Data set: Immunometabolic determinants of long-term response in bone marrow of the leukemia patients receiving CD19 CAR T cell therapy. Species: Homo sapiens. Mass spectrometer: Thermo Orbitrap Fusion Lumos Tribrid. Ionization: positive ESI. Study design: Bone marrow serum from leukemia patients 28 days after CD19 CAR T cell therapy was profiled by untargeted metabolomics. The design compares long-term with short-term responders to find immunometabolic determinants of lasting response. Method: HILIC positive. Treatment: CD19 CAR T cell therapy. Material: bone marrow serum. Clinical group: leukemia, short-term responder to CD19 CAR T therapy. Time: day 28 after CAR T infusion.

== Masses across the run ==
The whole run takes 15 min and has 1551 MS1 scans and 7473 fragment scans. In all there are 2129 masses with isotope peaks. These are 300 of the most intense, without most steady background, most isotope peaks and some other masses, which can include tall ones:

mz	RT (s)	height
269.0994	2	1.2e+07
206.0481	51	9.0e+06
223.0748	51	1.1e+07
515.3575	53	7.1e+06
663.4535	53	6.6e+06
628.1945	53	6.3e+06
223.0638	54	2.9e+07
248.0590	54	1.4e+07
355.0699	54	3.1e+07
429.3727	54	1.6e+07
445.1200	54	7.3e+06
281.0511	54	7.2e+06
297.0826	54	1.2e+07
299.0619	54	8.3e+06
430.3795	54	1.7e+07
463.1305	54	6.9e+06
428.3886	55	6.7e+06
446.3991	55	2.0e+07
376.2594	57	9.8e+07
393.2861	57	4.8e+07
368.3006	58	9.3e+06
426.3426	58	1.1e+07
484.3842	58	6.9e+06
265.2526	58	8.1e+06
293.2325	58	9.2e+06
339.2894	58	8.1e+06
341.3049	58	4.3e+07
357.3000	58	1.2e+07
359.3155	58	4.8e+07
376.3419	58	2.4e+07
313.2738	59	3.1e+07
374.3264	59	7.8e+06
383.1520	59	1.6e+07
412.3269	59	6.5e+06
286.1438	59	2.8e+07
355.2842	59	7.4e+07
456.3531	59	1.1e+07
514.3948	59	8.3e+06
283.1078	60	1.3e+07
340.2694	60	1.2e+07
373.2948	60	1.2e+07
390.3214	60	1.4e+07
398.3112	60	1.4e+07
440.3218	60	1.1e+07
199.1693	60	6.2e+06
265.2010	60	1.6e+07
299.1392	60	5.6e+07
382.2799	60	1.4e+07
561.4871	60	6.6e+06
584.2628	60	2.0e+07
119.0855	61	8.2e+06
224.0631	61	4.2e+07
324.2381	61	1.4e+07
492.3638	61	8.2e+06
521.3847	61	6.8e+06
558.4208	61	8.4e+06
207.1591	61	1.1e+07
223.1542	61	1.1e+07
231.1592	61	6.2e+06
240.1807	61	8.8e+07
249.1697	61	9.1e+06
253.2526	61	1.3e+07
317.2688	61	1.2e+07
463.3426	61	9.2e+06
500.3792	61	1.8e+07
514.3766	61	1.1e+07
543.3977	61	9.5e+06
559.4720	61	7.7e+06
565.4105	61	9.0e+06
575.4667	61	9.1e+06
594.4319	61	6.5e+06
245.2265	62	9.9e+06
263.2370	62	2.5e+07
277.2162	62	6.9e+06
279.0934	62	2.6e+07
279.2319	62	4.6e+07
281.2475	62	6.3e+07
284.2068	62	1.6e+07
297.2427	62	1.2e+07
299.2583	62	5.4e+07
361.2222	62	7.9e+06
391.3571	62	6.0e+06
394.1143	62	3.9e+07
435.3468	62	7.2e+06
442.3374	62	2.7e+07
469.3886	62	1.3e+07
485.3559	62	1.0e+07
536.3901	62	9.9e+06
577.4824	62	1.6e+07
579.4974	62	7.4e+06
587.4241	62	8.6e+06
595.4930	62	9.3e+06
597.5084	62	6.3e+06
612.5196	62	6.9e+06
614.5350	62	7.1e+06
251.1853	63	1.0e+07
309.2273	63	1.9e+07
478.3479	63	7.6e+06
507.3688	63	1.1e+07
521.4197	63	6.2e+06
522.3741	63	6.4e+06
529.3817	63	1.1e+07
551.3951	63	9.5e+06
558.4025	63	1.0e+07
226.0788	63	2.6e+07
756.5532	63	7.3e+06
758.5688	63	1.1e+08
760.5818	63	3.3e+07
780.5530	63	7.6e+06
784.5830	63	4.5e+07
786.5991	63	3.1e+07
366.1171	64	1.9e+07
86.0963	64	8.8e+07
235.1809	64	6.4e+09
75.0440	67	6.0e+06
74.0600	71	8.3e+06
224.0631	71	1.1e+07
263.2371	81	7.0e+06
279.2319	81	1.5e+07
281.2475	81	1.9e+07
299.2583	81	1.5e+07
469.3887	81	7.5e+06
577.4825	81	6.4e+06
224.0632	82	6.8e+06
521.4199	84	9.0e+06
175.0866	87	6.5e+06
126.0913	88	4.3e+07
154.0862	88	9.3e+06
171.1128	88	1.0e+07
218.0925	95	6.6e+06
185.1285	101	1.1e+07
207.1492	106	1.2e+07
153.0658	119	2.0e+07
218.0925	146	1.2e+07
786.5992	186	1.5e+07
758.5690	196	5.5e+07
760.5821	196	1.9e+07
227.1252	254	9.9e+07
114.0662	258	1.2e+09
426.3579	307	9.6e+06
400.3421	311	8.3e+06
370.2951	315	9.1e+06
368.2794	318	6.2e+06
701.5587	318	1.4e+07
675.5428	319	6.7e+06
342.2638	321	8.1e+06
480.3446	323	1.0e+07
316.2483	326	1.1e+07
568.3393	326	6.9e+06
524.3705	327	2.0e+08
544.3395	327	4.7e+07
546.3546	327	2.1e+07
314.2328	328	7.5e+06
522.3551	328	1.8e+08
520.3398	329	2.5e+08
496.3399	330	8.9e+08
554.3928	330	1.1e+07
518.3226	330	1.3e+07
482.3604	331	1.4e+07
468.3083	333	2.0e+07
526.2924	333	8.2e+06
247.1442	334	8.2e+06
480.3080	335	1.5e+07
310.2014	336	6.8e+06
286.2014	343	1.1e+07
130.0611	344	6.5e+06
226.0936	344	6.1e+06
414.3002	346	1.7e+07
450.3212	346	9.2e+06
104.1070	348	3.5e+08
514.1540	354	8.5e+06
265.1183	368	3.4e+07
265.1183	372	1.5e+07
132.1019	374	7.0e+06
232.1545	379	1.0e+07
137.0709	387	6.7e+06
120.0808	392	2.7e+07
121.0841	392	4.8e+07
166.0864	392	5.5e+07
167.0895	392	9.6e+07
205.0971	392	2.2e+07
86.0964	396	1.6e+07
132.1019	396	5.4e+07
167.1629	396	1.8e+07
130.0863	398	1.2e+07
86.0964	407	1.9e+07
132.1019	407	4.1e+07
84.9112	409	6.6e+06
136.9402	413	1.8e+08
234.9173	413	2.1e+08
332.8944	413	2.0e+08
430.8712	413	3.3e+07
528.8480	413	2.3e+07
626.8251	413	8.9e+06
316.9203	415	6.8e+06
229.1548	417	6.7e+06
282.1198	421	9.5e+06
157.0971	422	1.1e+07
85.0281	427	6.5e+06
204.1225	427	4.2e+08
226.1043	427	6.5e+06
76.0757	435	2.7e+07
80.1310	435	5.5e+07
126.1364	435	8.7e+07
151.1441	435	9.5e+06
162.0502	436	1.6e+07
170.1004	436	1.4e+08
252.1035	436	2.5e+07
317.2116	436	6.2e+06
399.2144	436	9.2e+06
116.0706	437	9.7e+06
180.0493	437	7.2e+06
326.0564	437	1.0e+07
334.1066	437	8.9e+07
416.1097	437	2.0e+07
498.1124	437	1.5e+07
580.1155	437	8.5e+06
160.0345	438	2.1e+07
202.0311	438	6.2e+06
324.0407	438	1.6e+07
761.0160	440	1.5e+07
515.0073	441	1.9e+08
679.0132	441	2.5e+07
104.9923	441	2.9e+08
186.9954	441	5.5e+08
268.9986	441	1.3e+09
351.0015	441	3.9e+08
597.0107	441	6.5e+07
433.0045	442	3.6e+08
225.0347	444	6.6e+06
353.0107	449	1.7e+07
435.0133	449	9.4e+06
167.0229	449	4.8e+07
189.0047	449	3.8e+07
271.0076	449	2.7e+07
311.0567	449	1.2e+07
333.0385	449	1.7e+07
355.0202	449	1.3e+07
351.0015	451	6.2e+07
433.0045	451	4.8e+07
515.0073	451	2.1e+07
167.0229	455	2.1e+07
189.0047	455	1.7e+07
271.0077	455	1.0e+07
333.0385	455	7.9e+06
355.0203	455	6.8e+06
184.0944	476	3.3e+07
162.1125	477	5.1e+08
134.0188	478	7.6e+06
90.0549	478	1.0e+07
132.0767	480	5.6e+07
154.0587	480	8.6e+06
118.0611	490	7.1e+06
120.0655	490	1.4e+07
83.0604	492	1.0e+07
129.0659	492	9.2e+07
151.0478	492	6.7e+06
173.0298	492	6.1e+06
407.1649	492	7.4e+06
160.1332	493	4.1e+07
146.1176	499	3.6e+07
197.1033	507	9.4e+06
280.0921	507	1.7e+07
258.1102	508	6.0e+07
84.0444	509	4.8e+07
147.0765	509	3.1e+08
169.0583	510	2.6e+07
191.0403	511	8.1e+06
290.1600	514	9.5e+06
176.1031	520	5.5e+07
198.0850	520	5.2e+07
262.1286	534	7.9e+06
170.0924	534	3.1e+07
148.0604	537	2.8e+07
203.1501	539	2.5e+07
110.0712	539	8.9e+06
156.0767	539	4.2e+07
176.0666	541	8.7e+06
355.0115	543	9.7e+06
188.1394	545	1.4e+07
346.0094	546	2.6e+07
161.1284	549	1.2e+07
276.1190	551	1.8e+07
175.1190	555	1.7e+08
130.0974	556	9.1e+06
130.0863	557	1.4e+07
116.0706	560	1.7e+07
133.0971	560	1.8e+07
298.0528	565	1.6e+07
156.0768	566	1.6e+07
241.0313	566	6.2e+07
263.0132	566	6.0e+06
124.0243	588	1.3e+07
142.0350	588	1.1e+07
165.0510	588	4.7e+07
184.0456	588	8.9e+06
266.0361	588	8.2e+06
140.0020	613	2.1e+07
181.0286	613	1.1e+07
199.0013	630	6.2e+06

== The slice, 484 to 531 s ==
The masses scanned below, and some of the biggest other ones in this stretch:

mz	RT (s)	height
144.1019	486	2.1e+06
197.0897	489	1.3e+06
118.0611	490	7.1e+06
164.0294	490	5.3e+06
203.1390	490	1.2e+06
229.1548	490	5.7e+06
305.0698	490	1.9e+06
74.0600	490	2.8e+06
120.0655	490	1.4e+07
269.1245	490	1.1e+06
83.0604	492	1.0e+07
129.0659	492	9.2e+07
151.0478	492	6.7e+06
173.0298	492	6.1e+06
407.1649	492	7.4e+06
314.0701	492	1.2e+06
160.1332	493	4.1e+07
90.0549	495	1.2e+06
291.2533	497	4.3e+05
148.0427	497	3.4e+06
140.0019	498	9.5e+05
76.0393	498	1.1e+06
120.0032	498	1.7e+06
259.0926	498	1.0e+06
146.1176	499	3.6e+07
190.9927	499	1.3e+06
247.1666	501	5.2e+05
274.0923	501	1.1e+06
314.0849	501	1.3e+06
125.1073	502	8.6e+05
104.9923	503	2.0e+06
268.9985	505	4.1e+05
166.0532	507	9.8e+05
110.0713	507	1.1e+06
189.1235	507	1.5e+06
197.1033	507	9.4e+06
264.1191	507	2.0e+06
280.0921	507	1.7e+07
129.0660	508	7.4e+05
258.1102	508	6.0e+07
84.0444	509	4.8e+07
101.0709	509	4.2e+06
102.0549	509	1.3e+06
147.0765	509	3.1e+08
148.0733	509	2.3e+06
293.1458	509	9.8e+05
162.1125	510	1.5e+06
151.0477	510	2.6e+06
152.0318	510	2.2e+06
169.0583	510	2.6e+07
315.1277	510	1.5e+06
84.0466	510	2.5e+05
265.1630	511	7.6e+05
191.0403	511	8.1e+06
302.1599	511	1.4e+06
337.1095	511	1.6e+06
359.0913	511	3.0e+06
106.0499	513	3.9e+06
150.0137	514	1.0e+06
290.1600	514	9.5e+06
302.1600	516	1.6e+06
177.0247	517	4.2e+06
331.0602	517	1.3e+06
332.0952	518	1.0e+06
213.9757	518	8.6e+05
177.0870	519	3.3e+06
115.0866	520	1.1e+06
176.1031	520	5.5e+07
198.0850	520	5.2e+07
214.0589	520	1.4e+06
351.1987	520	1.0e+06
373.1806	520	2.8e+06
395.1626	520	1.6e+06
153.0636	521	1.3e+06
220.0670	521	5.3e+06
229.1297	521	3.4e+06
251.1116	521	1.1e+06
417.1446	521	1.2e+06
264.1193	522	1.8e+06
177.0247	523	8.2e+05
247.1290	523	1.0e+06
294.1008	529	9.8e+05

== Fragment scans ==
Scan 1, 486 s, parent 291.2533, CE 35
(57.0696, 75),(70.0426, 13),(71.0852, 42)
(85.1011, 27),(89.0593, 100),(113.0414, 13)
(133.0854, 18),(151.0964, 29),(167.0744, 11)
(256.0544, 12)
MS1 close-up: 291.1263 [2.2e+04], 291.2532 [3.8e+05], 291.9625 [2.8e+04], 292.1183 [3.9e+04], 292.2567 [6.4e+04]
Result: [M+H]+ of C16H34O4; probably 2-[2-(2-decoxyethoxy)ethoxy]ethanol, CCCCCCCCCCOCCOCCOCCO or a near isomer. Likely class: Organooxygen compounds.
Fragment ions: 57.0696 = C4H9+; 71.0852 = C5H11+; 85.1011 = C6H13+; 151.0964 = C6H15O4+

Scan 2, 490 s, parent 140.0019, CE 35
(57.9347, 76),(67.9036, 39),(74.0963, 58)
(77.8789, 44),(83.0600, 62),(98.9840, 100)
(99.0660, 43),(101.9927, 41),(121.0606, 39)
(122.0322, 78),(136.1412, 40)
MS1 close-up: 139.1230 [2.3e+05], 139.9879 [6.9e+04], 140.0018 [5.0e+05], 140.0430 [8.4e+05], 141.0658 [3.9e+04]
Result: Reads as inorganic or metal-containing ion. A better scan would help confirm this. The spectrum may be mixed.

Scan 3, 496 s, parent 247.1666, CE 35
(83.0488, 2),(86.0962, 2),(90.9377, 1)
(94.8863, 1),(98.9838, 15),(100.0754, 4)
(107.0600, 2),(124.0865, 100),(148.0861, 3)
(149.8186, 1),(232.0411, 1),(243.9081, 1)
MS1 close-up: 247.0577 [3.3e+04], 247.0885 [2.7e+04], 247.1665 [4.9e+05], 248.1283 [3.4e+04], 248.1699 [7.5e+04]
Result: Composition C12H19N6+; not identified further.
Fragment ions: 124.0865 = C6H10N3+

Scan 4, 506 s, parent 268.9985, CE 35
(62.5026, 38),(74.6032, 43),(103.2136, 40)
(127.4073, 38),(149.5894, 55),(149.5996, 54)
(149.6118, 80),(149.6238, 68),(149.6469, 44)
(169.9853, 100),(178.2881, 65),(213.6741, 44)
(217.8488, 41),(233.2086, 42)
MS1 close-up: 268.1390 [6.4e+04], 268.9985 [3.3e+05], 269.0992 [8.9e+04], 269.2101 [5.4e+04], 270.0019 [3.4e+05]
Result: Probably not a sample metabolite as such: salt cluster ion, C6H9O6Na4+. A better scan would help confirm this.

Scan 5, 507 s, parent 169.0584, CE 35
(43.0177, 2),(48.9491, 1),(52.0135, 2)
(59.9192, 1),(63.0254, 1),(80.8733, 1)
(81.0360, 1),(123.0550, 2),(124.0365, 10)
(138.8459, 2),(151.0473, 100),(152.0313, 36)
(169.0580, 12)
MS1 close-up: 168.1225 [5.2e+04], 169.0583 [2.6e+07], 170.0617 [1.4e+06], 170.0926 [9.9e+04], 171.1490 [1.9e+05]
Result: [M+Na]+ of C5H10N2O3, probably Glutamine, NC(=O)CCC(N)C(=O)O. Likely class: Carboxylic acids and derivatives.
Fragment ions: 124.0365 = C4H7NNaO2+ loss of CH3NO; 151.0473 = C5H8N2NaO2+ loss of H2O; 152.0313 = C5H7NNaO3+ loss of NH3; 169.0580 = C5H10N2NaO3+ precursor
Ranked candidates for C5H10N2O3 [M+Na]+: 0.81 Glutamine, NC(=O)CCC(N)C(=O)O; 0.19 none of these

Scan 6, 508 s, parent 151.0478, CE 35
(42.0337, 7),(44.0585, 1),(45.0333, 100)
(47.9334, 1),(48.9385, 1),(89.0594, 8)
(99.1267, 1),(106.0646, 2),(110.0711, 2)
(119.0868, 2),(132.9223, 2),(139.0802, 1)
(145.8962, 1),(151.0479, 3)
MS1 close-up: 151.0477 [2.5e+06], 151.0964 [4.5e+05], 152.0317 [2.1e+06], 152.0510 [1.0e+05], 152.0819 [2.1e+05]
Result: Elutes with scan 5, which has this ion among its fragments, so it may be a piece broken off in the ion source. From this scan alone: Ion formula probably C5H8N2NaO2+. Another ion of the same compound would help confirm this.
Fragment ions: 42.0337 = C2H4N+; 45.0333 = C2H5O+; 151.0479 = C5H8N2NaO2+ precursor

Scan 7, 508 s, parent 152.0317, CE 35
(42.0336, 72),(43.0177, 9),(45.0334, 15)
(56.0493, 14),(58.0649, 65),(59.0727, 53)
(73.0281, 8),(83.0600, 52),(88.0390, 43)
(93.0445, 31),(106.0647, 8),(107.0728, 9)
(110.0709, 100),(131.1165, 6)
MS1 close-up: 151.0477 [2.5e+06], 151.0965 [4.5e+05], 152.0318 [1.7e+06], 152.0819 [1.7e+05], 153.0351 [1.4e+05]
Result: Appears at about the same time as scan 5, whose fragments include this mass, so it may be a piece broken off in the ion source. From this scan alone: Composition C5H7NNaO3+; not identified further. Another ion of the same compound would help confirm this. Some main peaks are unassigned, so the spectrum may be mixed.

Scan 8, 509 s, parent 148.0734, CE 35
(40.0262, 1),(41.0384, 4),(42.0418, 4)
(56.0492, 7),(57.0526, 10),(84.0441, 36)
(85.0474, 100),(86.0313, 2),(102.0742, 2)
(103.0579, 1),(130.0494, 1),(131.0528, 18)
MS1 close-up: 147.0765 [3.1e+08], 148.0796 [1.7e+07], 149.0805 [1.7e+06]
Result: Low-mass fragments fit 84.0441 C4H6NO+, 56.0492 C3H6N+. Often a marker: 84.0441 (glutamate or glutamine fragment); isomers are possible. The spectrum may be mixed.

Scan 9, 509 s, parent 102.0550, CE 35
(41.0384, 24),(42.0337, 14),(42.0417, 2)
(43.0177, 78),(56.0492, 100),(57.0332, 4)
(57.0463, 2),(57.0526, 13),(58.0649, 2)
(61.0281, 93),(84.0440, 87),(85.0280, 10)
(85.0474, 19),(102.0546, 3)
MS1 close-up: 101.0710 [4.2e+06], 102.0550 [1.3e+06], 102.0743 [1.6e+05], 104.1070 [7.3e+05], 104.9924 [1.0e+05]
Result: Composition C4H8NO2+; not identified further.
Fragment ions: 41.0384 = C3H5+ loss of CH3NO2; 42.0337 = C2H4N+ loss of C2H4O2; 43.0177 = C2H3O+ loss of C2H5NO; 56.0492 = C3H6N+ loss of CH2O2; 57.0332 = C3H5O+ loss of CH3NO; 61.0281 = C2H5O2+ loss of C2H3N; 84.0440 = C4H6NO+ loss of H2O; 85.0280 = C4H5O2+ loss of NH3; 102.0546 = C4H8NO2+ precursor

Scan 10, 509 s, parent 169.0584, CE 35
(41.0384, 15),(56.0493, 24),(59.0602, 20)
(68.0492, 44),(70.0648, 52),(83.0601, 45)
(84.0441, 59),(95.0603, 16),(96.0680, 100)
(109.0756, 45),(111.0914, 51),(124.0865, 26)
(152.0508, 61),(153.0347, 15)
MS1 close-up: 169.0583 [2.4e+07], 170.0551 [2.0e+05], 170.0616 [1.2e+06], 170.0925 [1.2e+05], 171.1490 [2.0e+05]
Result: Composition C5H10N2NaO3+; not identified further. Another ion of the same compound would help confirm this.
Fragment ions: 41.0384 = C3H5+; 56.0493 = C3H6N+; 59.0602 = C2H7N2+; 68.0492 = C4H6N+; 70.0648 = C4H8N+ loss of CH2NNaO3; 83.0601 = C4H7N2+ loss of CH3NaO3; 84.0441 = C4H6NO+ loss of CH4NNaO2; 95.0603 = C5H7N2+

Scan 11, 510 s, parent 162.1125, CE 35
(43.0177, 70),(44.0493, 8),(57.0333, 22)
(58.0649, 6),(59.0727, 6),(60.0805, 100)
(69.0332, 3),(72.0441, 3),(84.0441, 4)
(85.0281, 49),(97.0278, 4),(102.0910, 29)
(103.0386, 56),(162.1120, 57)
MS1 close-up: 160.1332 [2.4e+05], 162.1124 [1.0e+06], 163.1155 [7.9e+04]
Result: Composition C7H16NO3+; not identified further. Likely class: Organonitrogen compounds.
Fragment ions: 43.0177 = C2H3O+; 44.0493 = C2H6N+; 57.0333 = C3H5O+; 58.0649 = C3H8N+; 60.0805 = C3H10N+; 85.0281 = C4H5O2+; 102.0910 = C5H12NO+ loss of C2H4O2; 103.0386 = C4H7O3+ loss of C3H9N; 162.1120 = C7H16NO3+ precursor

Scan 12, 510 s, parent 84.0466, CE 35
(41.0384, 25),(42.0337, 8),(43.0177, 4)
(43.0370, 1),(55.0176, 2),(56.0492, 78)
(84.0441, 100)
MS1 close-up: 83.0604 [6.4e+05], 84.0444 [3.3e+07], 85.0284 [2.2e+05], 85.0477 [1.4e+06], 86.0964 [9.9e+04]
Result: No annotation.

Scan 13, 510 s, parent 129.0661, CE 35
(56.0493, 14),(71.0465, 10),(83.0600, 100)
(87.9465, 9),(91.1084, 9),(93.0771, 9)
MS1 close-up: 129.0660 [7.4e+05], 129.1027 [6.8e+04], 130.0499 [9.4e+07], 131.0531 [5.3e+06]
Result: Composition C5H9N2O2+; not identified further. Likely class: Carboxylic acids and derivatives.
Fragment ions: 56.0493 = C3H6N+ loss of C2H3NO2; 83.0600 = C4H7N2+ loss of CH2O2

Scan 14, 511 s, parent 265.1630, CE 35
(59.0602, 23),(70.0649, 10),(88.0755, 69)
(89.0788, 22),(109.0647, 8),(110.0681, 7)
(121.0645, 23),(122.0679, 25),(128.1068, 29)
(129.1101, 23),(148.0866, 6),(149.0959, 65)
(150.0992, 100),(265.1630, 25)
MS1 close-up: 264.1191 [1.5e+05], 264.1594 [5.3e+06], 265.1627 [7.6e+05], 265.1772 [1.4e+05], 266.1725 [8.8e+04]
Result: Composition C15H22NO3+; not identified further. The selected precursor is its M+1 isotope peak.

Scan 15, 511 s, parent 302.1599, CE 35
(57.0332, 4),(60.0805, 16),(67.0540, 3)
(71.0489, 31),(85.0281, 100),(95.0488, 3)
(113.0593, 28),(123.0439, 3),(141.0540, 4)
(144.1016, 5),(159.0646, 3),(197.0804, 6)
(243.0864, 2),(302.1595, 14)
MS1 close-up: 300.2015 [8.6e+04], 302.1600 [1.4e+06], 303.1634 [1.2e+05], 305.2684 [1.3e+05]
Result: [M+H]+ of CAR 7:2;O2, C14H23NO6 (rule-based lipid annotation).
Fragment ions: 57.0332 = C3H5O+; 60.0805 = C3H10N+; 71.0489 = C4H7O+; 85.0281 = C4H5O2+; 113.0593 = C6H9O2+; 141.0540 = C7H9O3+; 144.1016 = C7H14NO2+; 197.0804 = C10H13O4+; 302.1595 = C14H24NO6+ precursor

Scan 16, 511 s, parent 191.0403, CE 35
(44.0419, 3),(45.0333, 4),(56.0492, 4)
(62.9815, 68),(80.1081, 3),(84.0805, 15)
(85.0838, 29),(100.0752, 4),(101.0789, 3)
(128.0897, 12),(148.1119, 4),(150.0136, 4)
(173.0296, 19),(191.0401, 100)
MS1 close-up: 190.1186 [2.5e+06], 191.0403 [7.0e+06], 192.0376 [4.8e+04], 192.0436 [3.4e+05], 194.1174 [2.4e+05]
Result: Appears at about the same time as scan 5, and together they fit one molecule, C5H10N2O3, as [M+Na]+ there and [M+2Na-H]+ here. From this scan alone: Neutral losses: H2O to 173.0296.

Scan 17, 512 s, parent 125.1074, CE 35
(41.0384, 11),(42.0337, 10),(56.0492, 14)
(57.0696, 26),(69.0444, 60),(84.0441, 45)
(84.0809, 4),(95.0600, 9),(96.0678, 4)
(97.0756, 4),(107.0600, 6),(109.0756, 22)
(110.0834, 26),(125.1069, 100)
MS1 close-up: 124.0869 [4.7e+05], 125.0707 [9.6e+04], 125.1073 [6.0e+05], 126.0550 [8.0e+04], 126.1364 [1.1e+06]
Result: Composition C7H13N2+; not identified further. Likely class: Azoles.
Fragment ions: 41.0384 = C3H5+ loss of C4H8N2; 42.0337 = C2H4N+ loss of C5H9N; 56.0492 = C3H6N+ loss of C4H7N; 57.0696 = C4H9+ loss of C3H4N2; 69.0444 = C3H5N2+ loss of C4H8; 84.0809 = C5H10N+ loss of C2H3N; 95.0600 = C5H7N2+ loss of C2H6; 97.0756 = C5H9N2+ loss of C2H4; 109.0756 = C6H9N2+ loss of CH4; 125.1069 = C7H13N2+ precursor

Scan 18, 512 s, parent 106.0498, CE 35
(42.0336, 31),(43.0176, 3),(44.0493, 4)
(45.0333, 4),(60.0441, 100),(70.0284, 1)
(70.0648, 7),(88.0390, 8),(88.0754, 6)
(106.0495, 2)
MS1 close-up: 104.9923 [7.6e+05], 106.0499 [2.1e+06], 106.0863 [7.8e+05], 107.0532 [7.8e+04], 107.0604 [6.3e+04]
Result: C3H7NO3, seen as [M+H]+. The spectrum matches SERINE, C(N)(CO)C(=O)O (MSI level 2). Isomers are not excluded. Class: Organic acids and derivatives / Carboxylic acids and derivatives.
Fragment ions: 42.0336 = C2H4N+ loss of CH2O2 + H2O; 43.0176 = C2H3O+ loss of CH5NO2; 44.0493 = C2H6N+ loss of CH2O3; 60.0441 = C2H6NO+ loss of CH2O2; 70.0284 = C3H4NO+ loss of 2 H2O; 88.0390 = C3H6NO2+ loss of H2O; 106.0495 = C3H8NO3+ precursor

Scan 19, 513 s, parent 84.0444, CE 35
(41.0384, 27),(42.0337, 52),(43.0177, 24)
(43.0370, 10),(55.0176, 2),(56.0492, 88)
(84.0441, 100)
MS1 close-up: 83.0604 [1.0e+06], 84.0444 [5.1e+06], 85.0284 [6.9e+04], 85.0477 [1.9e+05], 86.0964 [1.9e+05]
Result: Elutes with scan 10, whose fragments include this mass, so it may be a piece formed before the scan. From this scan alone: Composition C4H6NO+; not identified further. May be an in-source fragment.
Fragment ions: 41.0384 = C3H5+ loss of HNCO; 42.0337 = C2H4N+ loss of C2H2O; 43.0177 = C2H3O+ loss of C2H3N; 56.0492 = C3H6N+ loss of CO; 84.0441 = C4H6NO+ precursor

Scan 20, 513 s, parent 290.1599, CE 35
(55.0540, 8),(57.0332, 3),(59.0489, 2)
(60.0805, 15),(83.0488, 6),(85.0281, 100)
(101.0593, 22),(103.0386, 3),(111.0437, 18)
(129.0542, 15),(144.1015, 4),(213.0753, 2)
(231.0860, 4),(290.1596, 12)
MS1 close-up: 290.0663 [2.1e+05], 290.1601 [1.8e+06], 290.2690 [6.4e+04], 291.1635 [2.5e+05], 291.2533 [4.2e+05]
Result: Tentatively the lipid CAR 6:1;O2 (C13H23NO6, [M+H]+).
Fragment ions: 55.0540 = C4H7+; 60.0805 = C3H10N+; 83.0488 = C5H7O+; 85.0281 = C4H5O2+; 101.0593 = C5H9O2+; 111.0437 = C6H7O2+; 129.0542 = C6H9O3+; 144.1015 = C7H14NO2+; 290.1596 = C13H24NO6+ precursor

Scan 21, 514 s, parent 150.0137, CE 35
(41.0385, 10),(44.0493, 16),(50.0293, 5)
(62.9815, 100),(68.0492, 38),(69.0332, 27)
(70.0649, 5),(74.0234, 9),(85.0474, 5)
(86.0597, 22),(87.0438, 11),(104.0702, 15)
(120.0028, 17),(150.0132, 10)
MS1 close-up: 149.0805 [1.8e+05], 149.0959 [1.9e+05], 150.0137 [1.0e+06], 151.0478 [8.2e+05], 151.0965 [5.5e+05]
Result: Comes out with scan 18, and the two masses fit one molecule, C3H7NO3, as [M+H]+ there and [M+2Na-H]+ here. Going by this scan only: Neutral losses: CH2O to 120.0028.

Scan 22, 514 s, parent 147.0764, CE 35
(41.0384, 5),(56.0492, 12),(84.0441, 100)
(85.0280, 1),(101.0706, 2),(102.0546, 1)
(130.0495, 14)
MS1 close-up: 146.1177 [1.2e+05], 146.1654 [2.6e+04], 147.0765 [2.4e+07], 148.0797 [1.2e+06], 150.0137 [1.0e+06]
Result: Elutes with scan 5, and the two masses fit one molecule, C5H10N2O3, as [M+Na]+ there and [M+H]+ here. [M+H]+ of Glutamine (C5H10N2O3); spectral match. N=C(O)CCC(N)C(=O)O. Class: Carboxylic acids and derivatives.
Fragment ions: 56.0492 = C3H6N+ loss of C2H5NO3; 84.0441 = C4H6NO+ loss of CH5NO2; 85.0280 = C4H5O2+ loss of CH6N2O; 101.0706 = C4H9N2O+ loss of CH2O2; 102.0546 = C4H8NO2+ loss of CH3NO; 130.0495 = C5H8NO3+ loss of NH3

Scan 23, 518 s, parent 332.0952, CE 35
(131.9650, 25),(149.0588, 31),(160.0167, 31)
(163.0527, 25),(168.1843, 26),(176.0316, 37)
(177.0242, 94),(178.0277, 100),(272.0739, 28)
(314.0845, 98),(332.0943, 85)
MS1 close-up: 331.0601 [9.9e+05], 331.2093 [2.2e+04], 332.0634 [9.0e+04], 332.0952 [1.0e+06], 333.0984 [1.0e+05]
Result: Ion formula probably C11H19NNaO9+. This spectrum alone may not be enough to confirm it.
Fragment ions: 149.0588 = C9H9O2+; 272.0739 = C9H15NNaO7+ loss of C2H4O2; 314.0845 = C11H17NNaO8+ loss of H2O; 332.0943 = C11H19NNaO9+ precursor
Ranked candidates for C11H19NO9 [M+Na]+: 0.07 N-acetylneuraminate, CC(=O)NC1C(O)CC(O)(C(=O)O)OC1C(O)C(O)CO; 0.05 Aceneuramic acid, CC(=O)NC(C(O)CC(=O)C(=O)O)C(O)C(O)C(O)CO; 0.05 CC(=O)NC1C(O)CC(O)(C(=O)O)OC(C(O)CO)C1O; 0.83 none of these

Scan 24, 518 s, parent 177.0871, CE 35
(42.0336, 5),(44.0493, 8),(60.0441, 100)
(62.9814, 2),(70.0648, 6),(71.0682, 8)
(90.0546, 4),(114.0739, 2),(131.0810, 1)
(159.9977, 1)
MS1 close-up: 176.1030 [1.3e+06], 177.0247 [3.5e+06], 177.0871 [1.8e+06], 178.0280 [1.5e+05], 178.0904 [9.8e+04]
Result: [M+H]+ of C6H12N2O4; a weak lead is H-ser-ala-oh, CC(NC(=O)C(N)CO)C(=O)O or something close to it. Likely class: Carboxylic acids and derivatives. The spectrum may be mixed.
Fragment ions: 42.0336 = C2H4N+; 44.0493 = C2H6N+; 60.0441 = C2H6NO+; 70.0648 = C4H8N+; 90.0546 = C3H8NO2+ loss of C3H5NO2

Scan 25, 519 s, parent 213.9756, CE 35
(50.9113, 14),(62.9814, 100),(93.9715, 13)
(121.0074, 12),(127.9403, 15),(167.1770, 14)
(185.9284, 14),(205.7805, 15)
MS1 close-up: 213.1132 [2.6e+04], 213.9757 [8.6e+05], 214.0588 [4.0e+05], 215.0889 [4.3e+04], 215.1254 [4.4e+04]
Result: Reads as inorganic or metal-containing ion.

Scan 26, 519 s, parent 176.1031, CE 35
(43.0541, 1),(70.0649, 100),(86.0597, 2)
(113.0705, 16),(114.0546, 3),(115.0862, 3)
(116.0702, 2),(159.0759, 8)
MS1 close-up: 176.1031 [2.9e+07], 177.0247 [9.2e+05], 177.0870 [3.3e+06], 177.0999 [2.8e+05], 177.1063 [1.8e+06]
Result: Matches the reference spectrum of Citrulline. Formula C6H13N3O3, ion [M+H]+, structure NC(=O)NCCCC(N)C(=O)O. Compound class: Carboxylic acids and derivatives.
Fragment ions: 43.0541 = C3H7+; 70.0649 = C4H8N+; 86.0597 = C4H8NO+ loss of C2H6N2O2; 113.0705 = C5H9N2O+ loss of CH5NO2; 114.0546 = C5H8NO2+ loss of CH6N2O; 116.0702 = C5H10NO2+ from *CCCC(N)C(=O)O; 159.0759 = C6H11N2O3+ loss of NH3

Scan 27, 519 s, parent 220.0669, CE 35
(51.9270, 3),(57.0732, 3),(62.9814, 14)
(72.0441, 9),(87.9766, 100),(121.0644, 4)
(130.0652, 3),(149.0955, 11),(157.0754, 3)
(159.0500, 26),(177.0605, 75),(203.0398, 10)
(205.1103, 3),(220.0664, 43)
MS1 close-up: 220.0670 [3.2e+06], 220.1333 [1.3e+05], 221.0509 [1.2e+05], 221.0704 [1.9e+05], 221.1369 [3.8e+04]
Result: Appears at about the same time as scan 26, and the two masses fit one molecule, C6H13N3O3, as [M+H]+ there and [M+2Na-H]+ here. Going by this scan only: Neutral losses: HNCO to 177.0605.

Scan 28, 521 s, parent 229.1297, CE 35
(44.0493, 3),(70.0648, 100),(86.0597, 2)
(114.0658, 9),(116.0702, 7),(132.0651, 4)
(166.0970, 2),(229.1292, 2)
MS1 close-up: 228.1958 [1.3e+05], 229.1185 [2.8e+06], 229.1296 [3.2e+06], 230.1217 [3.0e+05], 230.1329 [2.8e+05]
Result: [M+H]+ of C9H16N4O3, probably CC1NC(=NCCCC(N)C(=O)O)N=C1O. Likely class: Carboxylic acids and derivatives.
Fragment ions: 70.0648 = C4H8N+; 114.0658 = C4H8N3O+ from *N=C1N=C(O)C(C)N1; 116.0702 = C5H10NO2+ from *CCCC(N)C(=O)O; 132.0651 = C5H10NO3+ loss of C4H7N3; 229.1292 = C9H17N4O3+ precursor
Ranked candidates for C9H16N4O3 [M+H]+: 0.87 CC1NC(=NCCCC(N)C(=O)O)N=C1O; 0.13 none of these

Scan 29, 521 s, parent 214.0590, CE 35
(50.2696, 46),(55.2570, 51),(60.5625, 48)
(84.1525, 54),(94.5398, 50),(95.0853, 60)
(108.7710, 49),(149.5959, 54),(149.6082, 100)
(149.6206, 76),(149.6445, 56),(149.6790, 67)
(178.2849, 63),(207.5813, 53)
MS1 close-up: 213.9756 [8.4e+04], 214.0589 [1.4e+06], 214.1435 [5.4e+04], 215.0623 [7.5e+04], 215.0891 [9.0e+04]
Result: Appears at about the same time as scan 26, and the two masses fit one molecule, C6H13N3O3, as [M+H]+ there and [M+K]+ here. The ion is then C6H13KN3O3+.

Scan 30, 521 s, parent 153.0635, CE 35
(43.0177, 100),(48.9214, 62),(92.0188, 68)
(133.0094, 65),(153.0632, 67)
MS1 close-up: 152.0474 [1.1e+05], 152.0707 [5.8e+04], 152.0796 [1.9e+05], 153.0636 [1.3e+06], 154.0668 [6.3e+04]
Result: Composition C5H10N2NaO2+; not identified further. May be an in-source fragment.

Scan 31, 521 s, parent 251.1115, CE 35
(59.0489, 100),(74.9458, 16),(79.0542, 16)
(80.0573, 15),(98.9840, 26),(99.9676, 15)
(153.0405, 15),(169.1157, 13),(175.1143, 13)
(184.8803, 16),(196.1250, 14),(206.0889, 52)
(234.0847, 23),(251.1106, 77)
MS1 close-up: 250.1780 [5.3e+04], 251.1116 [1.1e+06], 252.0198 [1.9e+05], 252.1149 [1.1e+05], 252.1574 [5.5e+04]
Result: Appears at about the same time as scan 28, and the two masses fit one molecule, C9H16N4O3, as [M+H]+ there and [M+Na]+ here. [M+Na]+ of C9H16N4O3, probably CC1NC(=NCCCC(N)C(=O)O)N=C1O. Likely class: Carboxylic acids and derivatives. Another ion of the same compound would help confirm this.
Fragment ions: 59.0489 = C3H7O+; 79.0542 = C6H7+; 153.0405 = C5H5N4O2+; 206.0889 = C8H13N3NaO2+ loss of CH3NO; 234.0847 = C9H13N3NaO3+ loss of NH3; 251.1106 = C9H16N4NaO3+ precursor

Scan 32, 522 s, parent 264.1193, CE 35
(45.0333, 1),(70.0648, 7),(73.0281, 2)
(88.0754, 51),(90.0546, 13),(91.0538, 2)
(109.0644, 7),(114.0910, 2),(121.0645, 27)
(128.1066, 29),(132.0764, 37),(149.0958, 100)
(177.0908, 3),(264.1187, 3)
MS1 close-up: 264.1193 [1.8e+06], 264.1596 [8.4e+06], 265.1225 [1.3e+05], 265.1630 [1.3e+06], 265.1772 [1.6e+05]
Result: Ion formula probably C9H18N3O6+. Another ion of the same compound would help confirm this. The spectrum may be mixed.
Fragment ions: 70.0648 = C4H8N+; 88.0754 = C4H10NO+; 90.0546 = C3H8NO2+; 109.0644 = C7H9O+; 121.0645 = C8H9O+; 128.1066 = C7H14NO+; 132.0764 = C4H10N3O2+; 264.1187 = C9H18N3O6+ precursor

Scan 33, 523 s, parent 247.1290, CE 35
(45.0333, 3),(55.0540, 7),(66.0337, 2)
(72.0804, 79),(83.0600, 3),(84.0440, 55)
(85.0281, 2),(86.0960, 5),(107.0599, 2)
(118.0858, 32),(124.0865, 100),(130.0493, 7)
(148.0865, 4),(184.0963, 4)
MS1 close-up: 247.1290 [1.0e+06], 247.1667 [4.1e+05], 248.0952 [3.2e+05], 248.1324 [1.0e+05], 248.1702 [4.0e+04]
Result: Ion C10H19N2O5+, likely [M+H]+ of C10H18N2O5; structure open. Likely class: Carboxylic acids and derivatives.
Fragment ions: 55.0540 = C4H7+; 72.0804 = C4H10N+; 84.0440 = C4H6NO+; 86.0960 = C5H12N+; 118.0858 = C5H12NO2+; 130.0493 = C5H8NO3+
Ranked candidates for C10H18N2O5 [M+H]+: 0.46 gamma-glutamylvaline, CC(C)C(NC(=O)CCC(N)C(=O)O)C(=O)O; 0.08 2-amino-5-[[(1S)-1-carboxybutyl]amino]-5-oxopentanoic acid, CCCC(NC(=O)CCC(N)C(=O)O)C(=O)O; 0.04 H-glu-val-oh, CC(C)C(NC(=O)C(N)CCC(=O)O)C(=O)O; 0.42 none of these

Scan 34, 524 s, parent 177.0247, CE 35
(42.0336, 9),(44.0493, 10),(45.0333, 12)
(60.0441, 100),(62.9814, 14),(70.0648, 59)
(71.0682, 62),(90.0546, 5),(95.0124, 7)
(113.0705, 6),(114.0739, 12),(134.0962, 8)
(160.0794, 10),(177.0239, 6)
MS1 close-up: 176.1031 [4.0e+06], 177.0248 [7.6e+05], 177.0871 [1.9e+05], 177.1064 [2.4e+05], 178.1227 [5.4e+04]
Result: Low-mass fragments fit 95.0124 C5H3O2+.

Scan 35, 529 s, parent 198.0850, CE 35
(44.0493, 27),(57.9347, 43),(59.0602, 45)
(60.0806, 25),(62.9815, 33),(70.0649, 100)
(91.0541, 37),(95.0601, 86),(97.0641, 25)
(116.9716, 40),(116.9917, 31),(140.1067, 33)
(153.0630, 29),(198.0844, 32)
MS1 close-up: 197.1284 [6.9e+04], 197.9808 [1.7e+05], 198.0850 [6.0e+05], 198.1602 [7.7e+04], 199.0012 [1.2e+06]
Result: Comes out with scan 26, and together they fit one molecule, C6H13N3O3, as [M+H]+ there and [M+Na]+ here. [M+Na]+ of C6H13N3O3; best candidate, uncertain: Citrulline, NC(=O)NCCCC(N)C(=O)O. Likely class: Carboxylic acids and derivatives. A better scan would help confirm this.
Fragment ions: 44.0493 = C2H6N+; 59.0602 = C2H7N2+; 60.0806 = C3H10N+; 70.0649 = C4H8N+; 95.0601 = C5H7N2+; 153.0630 = C5H10N2NaO2+ loss of CH3NO; 198.0844 = C6H13N3NaO3+ precursor
Ranked candidates for C6H13N3O3 [M+Na]+: 0.69 Citrulline, NC(=O)NCCCC(N)C(=O)O; 0.31 none of these

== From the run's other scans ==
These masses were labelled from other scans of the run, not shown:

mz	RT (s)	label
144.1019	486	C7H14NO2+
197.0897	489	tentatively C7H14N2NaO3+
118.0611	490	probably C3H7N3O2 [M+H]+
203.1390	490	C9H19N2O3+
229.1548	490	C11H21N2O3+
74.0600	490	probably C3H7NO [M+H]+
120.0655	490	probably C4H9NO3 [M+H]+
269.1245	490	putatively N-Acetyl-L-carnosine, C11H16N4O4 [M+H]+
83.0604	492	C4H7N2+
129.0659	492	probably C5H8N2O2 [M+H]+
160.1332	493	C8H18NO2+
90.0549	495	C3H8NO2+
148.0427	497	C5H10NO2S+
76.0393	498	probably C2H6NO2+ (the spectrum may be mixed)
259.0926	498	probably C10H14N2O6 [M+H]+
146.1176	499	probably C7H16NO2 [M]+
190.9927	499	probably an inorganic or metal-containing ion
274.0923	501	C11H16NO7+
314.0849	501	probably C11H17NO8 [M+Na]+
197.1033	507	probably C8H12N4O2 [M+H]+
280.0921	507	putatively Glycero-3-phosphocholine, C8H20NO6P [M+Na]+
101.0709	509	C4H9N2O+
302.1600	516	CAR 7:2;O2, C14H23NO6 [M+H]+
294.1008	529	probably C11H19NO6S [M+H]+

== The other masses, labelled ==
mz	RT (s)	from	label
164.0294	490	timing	probably [M+2Na-H]+ of the molecule that gives 120.0655 (C4H9NO3)
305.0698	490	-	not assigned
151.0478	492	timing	probably [M+Na]+ of the molecule that gives 129.0659 (C5H8N2O2)
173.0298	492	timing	probably [M+2Na-H]+ of the molecule that gives 129.0659 (C5H8N2O2)
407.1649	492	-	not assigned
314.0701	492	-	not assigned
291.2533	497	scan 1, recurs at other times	likely 2-[2-(2-decoxyethoxy)ethoxy]ethanol or an isomer, C16H34O4 [M+H]+, usually a lab contaminant (perhaps background, or a peak's tail)
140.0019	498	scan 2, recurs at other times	probably an inorganic or metal-containing ion (perhaps background, or a peak's tail)
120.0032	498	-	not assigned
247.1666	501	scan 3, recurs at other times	C12H19N6+ (perhaps background, or a peak's tail)
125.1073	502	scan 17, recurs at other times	C7H13N2+ (perhaps background, or a peak's tail)
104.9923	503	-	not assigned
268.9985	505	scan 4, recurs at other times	probably a salt cluster ion (perhaps background, or a peak's tail)
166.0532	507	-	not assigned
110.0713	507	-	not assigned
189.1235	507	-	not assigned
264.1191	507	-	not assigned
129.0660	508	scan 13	C5H9N2O2+
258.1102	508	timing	probably [M+H]+ of the molecule that gives 280.0921 (putatively Glycero-3-phosphocholine)
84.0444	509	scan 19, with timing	C4H6NO+, probably an in-source fragment of the molecule that gives 147.0765 (putatively Glutamine)
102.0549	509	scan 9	C4H8NO2+
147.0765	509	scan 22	putatively Glutamine, C5H10N2O3 [M+H]+
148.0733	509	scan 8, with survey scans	probably an isotope peak of 147.0765
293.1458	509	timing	probably [2M+H]+ of the molecule that gives 147.0765 (putatively Glutamine)
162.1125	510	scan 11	C7H16NO3+
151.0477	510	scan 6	tentatively C5H8N2NaO2+
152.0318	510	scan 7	probably C5H7NNaO3+ (the spectrum may be mixed)
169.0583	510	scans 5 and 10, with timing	probably [M+Na]+ of the molecule that gives 147.0765 (putatively Glutamine)
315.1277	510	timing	probably [2M+Na]+ of the molecule that gives 147.0765 (putatively Glutamine)
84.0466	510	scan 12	not assigned
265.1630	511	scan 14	perhaps an isotope peak of C15H22NO3+
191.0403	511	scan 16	not assigned
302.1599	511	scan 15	CAR 7:2;O2, C14H23NO6 [M+H]+
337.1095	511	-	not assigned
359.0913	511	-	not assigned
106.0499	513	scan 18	putatively SERINE, C3H7NO3 [M+H]+
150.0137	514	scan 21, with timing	probably [M+2Na-H]+ of the molecule that gives 106.0499 (putatively SERINE)
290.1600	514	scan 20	tentatively CAR 6:1;O2, C13H23NO6 [M+H]+
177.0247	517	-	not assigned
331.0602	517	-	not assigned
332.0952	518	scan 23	tentatively C11H19NNaO9+
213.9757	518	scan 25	probably an inorganic or metal-containing ion
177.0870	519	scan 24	tentatively H-ser-ala-oh or an isomer, C6H12N2O4 [M+H]+ (the spectrum may be mixed)
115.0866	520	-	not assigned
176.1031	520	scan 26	putatively Citrulline, C6H13N3O3 [M+H]+
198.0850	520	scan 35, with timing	probably [M+Na]+ of the molecule that gives 176.1031 (putatively Citrulline)
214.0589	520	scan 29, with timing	probably [M+K]+ of the molecule that gives 176.1031 (putatively Citrulline)
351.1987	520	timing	probably [2M+H]+ of the molecule that gives 176.1031 (putatively Citrulline)
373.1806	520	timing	probably [2M+Na]+ of the molecule that gives 176.1031 (putatively Citrulline)
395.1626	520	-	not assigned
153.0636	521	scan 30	probably C5H10N2NaO2+
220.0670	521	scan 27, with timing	probably [M+2Na-H]+ of the molecule that gives 176.1031 (putatively Citrulline)
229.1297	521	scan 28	likely CC1NC(=NCCCC(N)C(=O)O)N=C1O, C9H16N4O3 [M+H]+
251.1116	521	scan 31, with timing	probably [M+Na]+ of the molecule that gives 229.1297 (likely CC1NC(=NCCCC(N)C(=O)O)N=C1O)
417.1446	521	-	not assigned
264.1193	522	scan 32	tentatively C9H18N3O6+ (the spectrum may be mixed)
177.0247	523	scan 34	not assigned
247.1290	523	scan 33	probably C10H18N2O5 [M+H]+

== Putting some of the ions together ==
- At 490 s, 2 masses probably come from one molecule, C4H9NO3: 120.0655 [M+H]+ and 164.0294 [M+2Na-H]+.
- At 492 s, 3 masses probably come from one molecule, C5H8N2O2: 129.0659 [M+H]+, 151.0478 [M+Na]+ and 173.0298 [M+2Na-H]+.
- At 507 s, 2 masses probably come from one molecule, putatively Glycero-3-phosphocholine (C8H20NO6P): 280.0921 [M+Na]+ and 258.1102 [M+H]+.
- At 509 s, 5 masses probably come from one molecule, putatively Glutamine (C5H10N2O3): 147.0765 [M+H]+, 169.0583 [M+Na]+, 293.1458 [2M+H]+, 315.1277 [2M+Na]+ and 84.0444 fragment.
- At 513 s, 2 masses probably come from one molecule, putatively SERINE (C3H7NO3): 106.0499 [M+H]+ and 150.0137 [M+2Na-H]+.
- At 520 s, 6 masses probably come from one molecule, putatively Citrulline (C6H13N3O3): 176.1031 [M+H]+, 198.0850 [M+Na]+, 214.0589 [M+K]+, 220.0670 [M+2Na-H]+, 351.1987 [2M+H]+ and 373.1806 [2M+Na]+.
- At 521 s, 2 masses probably come from one molecule, likely CC1NC(=NCCCC(N)C(=O)O)N=C1O (C9H16N4O3): 229.1297 [M+H]+ and 251.1116 [M+Na]+.